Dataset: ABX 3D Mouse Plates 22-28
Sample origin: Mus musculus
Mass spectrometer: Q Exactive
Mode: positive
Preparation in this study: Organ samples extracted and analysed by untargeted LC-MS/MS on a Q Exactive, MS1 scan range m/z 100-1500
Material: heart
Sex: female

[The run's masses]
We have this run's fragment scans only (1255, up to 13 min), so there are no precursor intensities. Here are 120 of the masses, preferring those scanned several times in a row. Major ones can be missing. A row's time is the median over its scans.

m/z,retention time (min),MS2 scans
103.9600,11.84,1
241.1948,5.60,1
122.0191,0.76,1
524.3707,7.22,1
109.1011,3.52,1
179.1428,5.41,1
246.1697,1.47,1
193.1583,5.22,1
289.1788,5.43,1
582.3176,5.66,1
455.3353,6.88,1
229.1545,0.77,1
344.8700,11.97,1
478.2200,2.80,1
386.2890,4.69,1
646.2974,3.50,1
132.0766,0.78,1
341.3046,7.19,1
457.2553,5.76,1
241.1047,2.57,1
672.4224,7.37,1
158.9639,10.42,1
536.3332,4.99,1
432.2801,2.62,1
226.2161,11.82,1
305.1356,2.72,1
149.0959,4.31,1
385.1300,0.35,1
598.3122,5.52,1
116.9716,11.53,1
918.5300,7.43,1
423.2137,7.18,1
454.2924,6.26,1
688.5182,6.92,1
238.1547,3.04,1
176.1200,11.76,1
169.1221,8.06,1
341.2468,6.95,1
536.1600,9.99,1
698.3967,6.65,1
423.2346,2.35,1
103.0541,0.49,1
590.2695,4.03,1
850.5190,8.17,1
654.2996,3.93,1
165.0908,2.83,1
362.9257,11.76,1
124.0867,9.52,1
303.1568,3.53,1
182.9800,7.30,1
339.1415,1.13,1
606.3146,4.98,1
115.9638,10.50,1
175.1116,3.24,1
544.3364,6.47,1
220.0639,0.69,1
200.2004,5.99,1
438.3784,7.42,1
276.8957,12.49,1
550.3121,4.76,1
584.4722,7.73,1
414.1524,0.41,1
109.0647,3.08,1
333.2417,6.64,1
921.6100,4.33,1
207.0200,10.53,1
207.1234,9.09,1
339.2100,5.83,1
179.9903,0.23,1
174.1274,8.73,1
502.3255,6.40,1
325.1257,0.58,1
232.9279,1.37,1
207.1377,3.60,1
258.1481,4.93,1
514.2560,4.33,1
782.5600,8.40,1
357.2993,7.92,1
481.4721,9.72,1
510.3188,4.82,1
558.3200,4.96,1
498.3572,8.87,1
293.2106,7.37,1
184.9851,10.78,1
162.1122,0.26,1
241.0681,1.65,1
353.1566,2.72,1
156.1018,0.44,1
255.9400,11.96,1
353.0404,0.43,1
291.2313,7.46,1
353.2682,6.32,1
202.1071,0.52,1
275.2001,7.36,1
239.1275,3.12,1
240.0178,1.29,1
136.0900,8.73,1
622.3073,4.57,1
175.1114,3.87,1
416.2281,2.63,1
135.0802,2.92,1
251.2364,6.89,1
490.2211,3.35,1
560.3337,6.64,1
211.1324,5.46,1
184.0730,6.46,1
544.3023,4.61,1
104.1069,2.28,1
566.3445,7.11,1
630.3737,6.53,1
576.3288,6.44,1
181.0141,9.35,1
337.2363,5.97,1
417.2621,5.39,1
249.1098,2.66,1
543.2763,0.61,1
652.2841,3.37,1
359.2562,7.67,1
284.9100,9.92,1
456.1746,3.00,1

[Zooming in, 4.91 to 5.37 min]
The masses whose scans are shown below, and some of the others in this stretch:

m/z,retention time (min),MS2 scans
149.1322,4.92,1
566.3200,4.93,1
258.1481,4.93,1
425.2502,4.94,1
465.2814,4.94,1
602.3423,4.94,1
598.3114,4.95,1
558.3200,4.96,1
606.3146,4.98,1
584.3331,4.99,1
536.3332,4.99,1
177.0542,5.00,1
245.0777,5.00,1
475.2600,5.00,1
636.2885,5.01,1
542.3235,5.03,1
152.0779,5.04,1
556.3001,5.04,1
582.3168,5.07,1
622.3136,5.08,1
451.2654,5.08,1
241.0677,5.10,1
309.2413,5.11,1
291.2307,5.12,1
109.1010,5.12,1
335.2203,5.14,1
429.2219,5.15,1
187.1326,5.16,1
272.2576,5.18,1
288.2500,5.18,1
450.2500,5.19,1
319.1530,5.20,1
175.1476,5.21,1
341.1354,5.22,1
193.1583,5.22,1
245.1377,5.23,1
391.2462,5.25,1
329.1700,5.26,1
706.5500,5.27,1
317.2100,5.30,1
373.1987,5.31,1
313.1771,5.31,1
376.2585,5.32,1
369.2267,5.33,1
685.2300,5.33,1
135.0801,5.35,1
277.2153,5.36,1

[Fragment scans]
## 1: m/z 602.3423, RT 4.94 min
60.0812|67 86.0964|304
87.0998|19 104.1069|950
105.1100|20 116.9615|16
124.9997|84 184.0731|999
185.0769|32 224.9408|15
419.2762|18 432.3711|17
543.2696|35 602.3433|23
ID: Probably PC 22:4;O, C30H52NO9P, as [M+H]+.
Annotated peaks: 60.0812 C3H10N+; 86.0964 C5H12N+; 104.1069 C5H14NO+; 124.9997 C2H6O4P+; 184.0731 C5H15NO4P+; 602.3433 precursor

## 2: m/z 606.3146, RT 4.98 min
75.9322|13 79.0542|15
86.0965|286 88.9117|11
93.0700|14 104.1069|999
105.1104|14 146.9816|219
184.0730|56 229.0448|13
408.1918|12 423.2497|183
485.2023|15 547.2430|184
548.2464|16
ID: A weak lead: LPC 22:6;O, C30H50NO8P, [M+Na]+.
Annotated peaks: 86.0965 C5H12N+; 104.1069 C5H14NO+; 146.9816 C2H5NaO4P+; 547.2430 C27H41NaO8P+ (C3H9N lost)

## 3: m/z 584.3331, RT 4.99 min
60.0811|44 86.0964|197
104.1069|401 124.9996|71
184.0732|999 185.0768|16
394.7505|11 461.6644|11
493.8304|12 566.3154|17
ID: Elutes with scan 1, and the two masses fit one molecule, C30H52NO9P, as [M+H]+ there and [M+H-H2O]+ here. Going by this scan only: A weak lead: LPC 22:6;O, C30H50NO8P, [M+H]+.
Annotated peaks: 60.0811 C3H10N+; 86.0964 C5H12N+; 104.1069 C5H14NO+; 124.9996 C2H6O4P+; 184.0732 C5H15NO4P+

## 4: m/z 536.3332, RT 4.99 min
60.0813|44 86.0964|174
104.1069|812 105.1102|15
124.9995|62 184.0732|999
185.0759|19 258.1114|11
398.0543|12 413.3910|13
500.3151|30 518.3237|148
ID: A weak lead: LPC 18:2;O, C26H50NO8P, [M+H]+.
Annotated peaks: 60.0813 C3H10N+; 86.0964 C5H12N+; 104.1069 C5H14NO+; 124.9995 C2H6O4P+; 184.0732 C5H15NO4P+; 518.3237 C26H49NO7P+ (H2O lost)

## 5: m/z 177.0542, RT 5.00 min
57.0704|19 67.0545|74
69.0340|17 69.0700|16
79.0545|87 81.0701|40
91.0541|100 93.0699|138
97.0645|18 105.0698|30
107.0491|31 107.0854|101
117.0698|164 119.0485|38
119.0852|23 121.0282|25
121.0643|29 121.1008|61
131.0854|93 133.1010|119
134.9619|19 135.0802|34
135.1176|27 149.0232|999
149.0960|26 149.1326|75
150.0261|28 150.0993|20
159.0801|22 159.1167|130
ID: [M+H-H2O]+ of C10H10O4; best candidate, uncertain: Monoethyl phthalate, CCOC(=O)c1ccccc1C(=O)O.
Candidates for C10H10O4 [M+H-H2O]+, with the chance of each: Monoethyl phthalate, CCOC(=O)c1ccccc1C(=O)O, p=0.62; not listed, p=0.38
Annotated peaks: 79.0545 C6H7+ (C4H2O3 lost); 91.0541 C7H7+ (C3H2O3 lost); 93.0699 C7H9+ (C3O3 lost); 149.0232 C8H5O3+ (C2H4 lost)

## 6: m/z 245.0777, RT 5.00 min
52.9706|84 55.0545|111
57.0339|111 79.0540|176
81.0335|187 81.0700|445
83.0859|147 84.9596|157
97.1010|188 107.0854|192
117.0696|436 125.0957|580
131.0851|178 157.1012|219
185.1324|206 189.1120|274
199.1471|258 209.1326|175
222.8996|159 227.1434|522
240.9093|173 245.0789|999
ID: Ion formula probably C12H14NaO4+. This scan alone may not settle the call.
Annotated peaks: 55.0545 C4H7+; 57.0339 C3H5O+; 79.0540 C6H7+; 81.0335 C5H5O+; 81.0700 C6H9+; 83.0859 C6H11+; 107.0854 C8H11+; 117.0696 C9H9+; 125.0957 C8H13O+; 131.0851 C10H11+; 245.0789 precursor

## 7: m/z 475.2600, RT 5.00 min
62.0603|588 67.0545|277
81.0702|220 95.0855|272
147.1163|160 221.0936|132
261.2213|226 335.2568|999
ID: Fragments with one fitting formula: 147.1163 C11H15+, 95.0855 C7H11+, 81.0702 C6H9+, 67.0545 C5H7+, 62.0603 C2H8NO+. Formula: undetermined. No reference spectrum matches.

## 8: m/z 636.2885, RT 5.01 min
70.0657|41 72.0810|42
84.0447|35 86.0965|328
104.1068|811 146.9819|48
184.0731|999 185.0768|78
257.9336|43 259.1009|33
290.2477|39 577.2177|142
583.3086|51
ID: Ion formula probably C30H48NNaO10P+. Likely class: Glycerophospholipids. Another ion of the same compound would help confirm this.
Annotated peaks: 70.0657 C4H8N+; 72.0810 C4H10N+; 86.0965 C5H12N+; 104.1068 C5H14NO+; 146.9819 C2H5NaO4P+; 577.2177 C27H39NaO10P+ (C3H9N lost)

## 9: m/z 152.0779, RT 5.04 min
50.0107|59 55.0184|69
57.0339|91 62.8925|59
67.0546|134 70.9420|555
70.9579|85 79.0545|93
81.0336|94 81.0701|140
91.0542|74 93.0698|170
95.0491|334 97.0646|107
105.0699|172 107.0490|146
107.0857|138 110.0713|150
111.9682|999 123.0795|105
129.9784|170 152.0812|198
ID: Fragments with one fitting formula: 57.0339 C3H5O+. Formula: undetermined. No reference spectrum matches.

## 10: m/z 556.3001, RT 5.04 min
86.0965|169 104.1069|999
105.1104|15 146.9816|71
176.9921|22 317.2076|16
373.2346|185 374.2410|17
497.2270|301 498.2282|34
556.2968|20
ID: C26H48NNaO8P+; most likely C26H48NO8P as [M+Na]+. No structure assigned. Likely class: Glycerophospholipids.
Candidates for C26H48NO8P [M+Na]+, with the chance of each: CCCCCc1oc(CCCCCCC(=O)OCC(O)COP(=O)([O-])OCC[N+](C)(C)C)c(C)c1C (in silico), p=0.12; CCCCCc1oc(CCCCCCC(=O)OC(CO)COP(=O)([O-])OCC[N+](C)(C)C)c(C)c1C (in silico), p=0.05; not listed, p=0.83
Annotated peaks: 86.0965 C5H12N+; 104.1069 C5H14NO+; 146.9816 C2H5NaO4P+; 497.2270 C23H39NaO8P+ (C3H9N lost); 556.2968 precursor

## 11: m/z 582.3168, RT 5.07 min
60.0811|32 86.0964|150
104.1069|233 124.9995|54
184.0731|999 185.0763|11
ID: Ion formula probably C30H49NO8P+. Likely class: Glycerophospholipids.
Annotated peaks: 86.0964 C5H12N+; 104.1069 C5H14NO+; 124.9995 C2H6O4P+; 184.0731 C5H15NO4P+

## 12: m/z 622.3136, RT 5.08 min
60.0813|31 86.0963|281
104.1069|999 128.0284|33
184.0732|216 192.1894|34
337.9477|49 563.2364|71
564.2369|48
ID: A weak lead: PC 22:5;O, C30H50NO9P, [M+Na]+.
Annotated peaks: 86.0963 C5H12N+; 104.1069 C5H14NO+; 563.2364 C27H41NaO9P+ (C3H9N lost)

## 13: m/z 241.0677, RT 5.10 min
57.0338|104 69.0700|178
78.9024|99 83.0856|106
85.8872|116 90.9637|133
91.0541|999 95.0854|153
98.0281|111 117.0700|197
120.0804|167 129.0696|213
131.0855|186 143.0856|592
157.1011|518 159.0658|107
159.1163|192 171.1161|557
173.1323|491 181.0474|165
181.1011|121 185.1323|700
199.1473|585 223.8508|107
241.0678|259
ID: Mass differences fit C2H4O2 to 181.0474. Fragments with one fitting formula: 143.0856 C11H11+, 129.0696 C10H9+, 120.0804 C8H10N+, 117.0700 C9H9+, 91.0541 C7H7+, 83.0856 C6H11+, 69.0700 C5H9+, 57.0338 C3H5O+. Formula: undetermined. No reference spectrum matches.

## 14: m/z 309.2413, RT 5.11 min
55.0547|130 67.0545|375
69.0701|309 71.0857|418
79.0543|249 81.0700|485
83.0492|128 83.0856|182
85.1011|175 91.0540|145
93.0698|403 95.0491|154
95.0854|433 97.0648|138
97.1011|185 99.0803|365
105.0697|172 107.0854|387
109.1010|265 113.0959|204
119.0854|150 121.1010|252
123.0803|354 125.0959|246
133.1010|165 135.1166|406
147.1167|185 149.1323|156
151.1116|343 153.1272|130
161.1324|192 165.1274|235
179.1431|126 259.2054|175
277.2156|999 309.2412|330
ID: A weak lead: FA 18:3;O methyl ester, C19H32O3, [M+H]+.
Annotated peaks: 55.0547 C4H7+; 67.0545 C5H7+; 69.0701 C5H9+; 71.0857 C5H11+; 79.0543 C6H7+; 81.0700 C6H9+; 83.0492 C5H7O+; 83.0856 C6H11+; 85.1011 C6H13+; 91.0540 C7H7+; 93.0698 C7H9+; 95.0491 C6H7O+; 95.0854 C7H11+; 97.0648 C6H9O+; 97.1011 C7H13+; 99.0803 C6H11O+; 105.0697 C8H9+; 107.0854 C8H11+; 109.1010 C8H13+; 113.0959 C7H13O+; 119.0854 C9H11+; 121.1010 C9H13+; 123.0803 C8H11O+; 125.0959 C8H13O+; 133.1010 C10H13+; 135.1166 C10H15+; 147.1167 C11H15+; 149.1323 C11H17+; 151.1116 C10H15O+; 153.1272 C10H17O+; 161.1324 C12H17+; 165.1274 C11H17O+; 179.1431 C12H19O+; 259.2054 C18H27O+; 277.2156 C18H29O2+ (CH4O lost); 309.2412 precursor

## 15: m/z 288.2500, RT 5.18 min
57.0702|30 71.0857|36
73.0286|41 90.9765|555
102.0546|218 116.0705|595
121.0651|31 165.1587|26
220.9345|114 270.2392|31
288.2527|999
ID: Ion formula probably C16H34NO3+.
Annotated peaks: 57.0702 C4H9+; 71.0857 C5H11+; 73.0286 C3H5O2+; 102.0546 C4H8NO2+; 116.0705 C5H10NO2+; 121.0651 C8H9O+; 288.2527 precursor

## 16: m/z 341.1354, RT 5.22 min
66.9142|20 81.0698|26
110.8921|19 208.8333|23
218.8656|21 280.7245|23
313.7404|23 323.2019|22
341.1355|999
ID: Ion formula C18H22NaO5+; adduct and structure open. Another ion of the same compound would help confirm this.

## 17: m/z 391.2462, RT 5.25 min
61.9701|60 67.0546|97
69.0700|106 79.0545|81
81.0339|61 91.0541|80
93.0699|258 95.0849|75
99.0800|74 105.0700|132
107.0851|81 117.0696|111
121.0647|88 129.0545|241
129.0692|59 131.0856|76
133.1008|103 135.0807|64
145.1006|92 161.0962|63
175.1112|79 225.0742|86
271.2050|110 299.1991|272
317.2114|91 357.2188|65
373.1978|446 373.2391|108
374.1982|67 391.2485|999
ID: Ion formula probably C23H35O5+.
Annotated peaks: 67.0546 C5H7+; 69.0700 C5H9+; 79.0545 C6H7+; 81.0339 C5H5O+; 91.0541 C7H7+; 93.0699 C7H9+; 95.0849 C7H11+; 99.0800 C6H11O+; 105.0700 C8H9+; 107.0851 C8H11+; 117.0696 C9H9+; 121.0647 C8H9O+; 129.0545 C6H9O3+; 129.0692 C10H9+; 131.0856 C10H11+; 133.1008 C10H13+; 135.0807 C9H11O+; 145.1006 C11H13+; 161.0962 C11H13O+; 175.1112 C12H15O+; 271.2050 C19H27O+; 317.2114 C20H29O3+ (C3H6O2 lost); 391.2485 precursor

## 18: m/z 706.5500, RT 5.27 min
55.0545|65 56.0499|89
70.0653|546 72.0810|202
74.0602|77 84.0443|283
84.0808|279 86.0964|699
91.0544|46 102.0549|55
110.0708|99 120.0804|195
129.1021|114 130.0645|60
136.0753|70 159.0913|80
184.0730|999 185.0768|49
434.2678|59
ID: Fragments with one fitting formula: 159.0913 C10H11N2+, 136.0753 C8H10NO+, 130.0645 C9H8N+, 129.1021 C6H13N2O+, 120.0804 C8H10N+, 110.0708 C5H8N3+, 102.0549 C4H8NO2+, 86.0964 C5H12N+, 84.0808 C5H10N+, 84.0443 C4H6NO+, 74.0602 C3H8NO+, 72.0810 C4H10N+, 70.0653 C4H8N+, 56.0499 C3H6N+, 55.0545 C4H7+. Formula: undetermined. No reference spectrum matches.

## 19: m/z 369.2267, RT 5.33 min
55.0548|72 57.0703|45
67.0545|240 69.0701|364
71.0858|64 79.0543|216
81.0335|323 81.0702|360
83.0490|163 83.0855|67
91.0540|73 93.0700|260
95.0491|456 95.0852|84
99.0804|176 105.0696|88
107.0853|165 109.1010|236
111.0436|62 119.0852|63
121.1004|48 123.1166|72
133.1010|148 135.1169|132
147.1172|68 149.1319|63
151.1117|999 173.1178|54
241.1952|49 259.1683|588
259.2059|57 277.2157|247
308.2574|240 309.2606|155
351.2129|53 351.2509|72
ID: Ion formula probably C20H33O6+.
Annotated peaks: 55.0548 C4H7+; 57.0703 C4H9+; 67.0545 C5H7+; 69.0701 C5H9+; 71.0858 C5H11+; 79.0543 C6H7+; 81.0335 C5H5O+; 81.0702 C6H9+; 83.0490 C5H7O+; 83.0855 C6H11+; 91.0540 C7H7+; 93.0700 C7H9+; 95.0491 C6H7O+; 95.0852 C7H11+; 99.0804 C6H11O+; 105.0696 C8H9+; 107.0853 C8H11+; 109.1010 C8H13+; 111.0436 C6H7O2+; 119.0852 C9H11+; 121.1004 C9H13+; 123.1166 C9H15+; 133.1010 C10H13+; 135.1169 C10H15+; 147.1172 C11H15+; 149.1319 C11H17+; 151.1117 C10H15O+; 173.1178 C9H17O3+; 241.1952 C18H25+; 259.1683 C17H23O2+; 259.2059 C18H27O+; 277.2157 C18H29O2+ (C2H4O4 lost)

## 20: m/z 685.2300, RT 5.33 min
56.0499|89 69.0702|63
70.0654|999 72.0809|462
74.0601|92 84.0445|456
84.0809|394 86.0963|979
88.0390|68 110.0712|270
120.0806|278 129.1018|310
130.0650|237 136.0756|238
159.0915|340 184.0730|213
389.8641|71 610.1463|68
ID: Fragments with one fitting formula: 159.0915 C10H11N2+, 136.0756 C8H10NO+, 130.0650 C9H8N+, 129.1018 C6H13N2O+, 120.0806 C8H10N+, 110.0712 C5H8N3+, 88.0390 C3H6NO2+, 86.0963 C5H12N+, 84.0809 C5H10N+, 84.0445 C4H6NO+, 74.0601 C3H8NO+, 72.0809 C4H10N+, 70.0654 C4H8N+, 69.0702 C5H9+, 56.0499 C3H6N+. Ranked ion formulas (unconfirmed): C27H37N6O15+ 0.24. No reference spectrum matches.

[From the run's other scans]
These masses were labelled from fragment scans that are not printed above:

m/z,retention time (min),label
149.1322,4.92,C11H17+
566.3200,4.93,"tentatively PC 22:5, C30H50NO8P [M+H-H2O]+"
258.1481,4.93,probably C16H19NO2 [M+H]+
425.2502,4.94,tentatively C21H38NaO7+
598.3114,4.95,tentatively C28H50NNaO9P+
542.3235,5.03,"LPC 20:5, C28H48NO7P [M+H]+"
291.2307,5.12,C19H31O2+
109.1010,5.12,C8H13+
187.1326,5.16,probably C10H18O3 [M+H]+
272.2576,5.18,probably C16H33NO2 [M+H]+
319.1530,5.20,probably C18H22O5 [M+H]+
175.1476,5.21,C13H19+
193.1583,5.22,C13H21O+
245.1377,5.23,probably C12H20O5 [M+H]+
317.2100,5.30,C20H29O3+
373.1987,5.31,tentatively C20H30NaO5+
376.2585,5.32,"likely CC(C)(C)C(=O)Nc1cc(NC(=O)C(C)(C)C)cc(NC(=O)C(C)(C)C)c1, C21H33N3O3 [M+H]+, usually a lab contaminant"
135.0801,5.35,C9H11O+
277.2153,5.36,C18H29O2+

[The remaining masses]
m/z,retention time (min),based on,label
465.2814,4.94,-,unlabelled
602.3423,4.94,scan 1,"likely PC 22:4;O, C30H52NO9P [M+H]+"
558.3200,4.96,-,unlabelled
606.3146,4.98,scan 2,"tentatively LPC 22:6;O, C30H50NO8P [M+Na]+"
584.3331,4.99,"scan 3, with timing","tentatively LPC 22:6;O, C30H50NO8P [M+H]+, though it may just be [M+H-H2O]+ of the molecule that gives 602.3423 (likely PC 22:4;O)"
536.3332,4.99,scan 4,"tentatively LPC 18:2;O, C26H50NO8P [M+H]+"
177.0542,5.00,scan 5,"tentatively Monoethyl phthalate, C10H10O4 [M+H-H2O]+, usually a lab contaminant"
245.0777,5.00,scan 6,tentatively C12H14NaO4+
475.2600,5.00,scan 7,unlabelled
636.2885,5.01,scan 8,tentatively C30H48NNaO10P+
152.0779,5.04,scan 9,unlabelled
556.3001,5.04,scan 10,probably C26H48NO8P [M+Na]+
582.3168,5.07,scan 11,tentatively C30H49NO8P+
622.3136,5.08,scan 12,"tentatively PC 22:5;O, C30H50NO9P [M+Na]+"
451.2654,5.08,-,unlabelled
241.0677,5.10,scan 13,unlabelled
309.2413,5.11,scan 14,"tentatively FA 18:3;O methyl ester, C19H32O3 [M+H]+"
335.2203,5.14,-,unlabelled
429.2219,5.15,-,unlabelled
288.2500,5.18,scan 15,tentatively C16H34NO3+
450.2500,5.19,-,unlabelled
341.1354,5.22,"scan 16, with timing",probably [M+Na]+ of the molecule that gives 319.1530 (C18H22O5)
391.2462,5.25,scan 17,tentatively C23H35O5+
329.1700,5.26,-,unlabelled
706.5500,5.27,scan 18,unlabelled
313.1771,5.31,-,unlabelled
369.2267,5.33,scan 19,tentatively C20H33O6+
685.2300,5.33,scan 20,unlabelled

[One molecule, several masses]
- At 5.20 min, 2 masses probably come from one molecule, C18H22O5: 319.1530 [M+H]+ and 341.1354 [M+Na]+.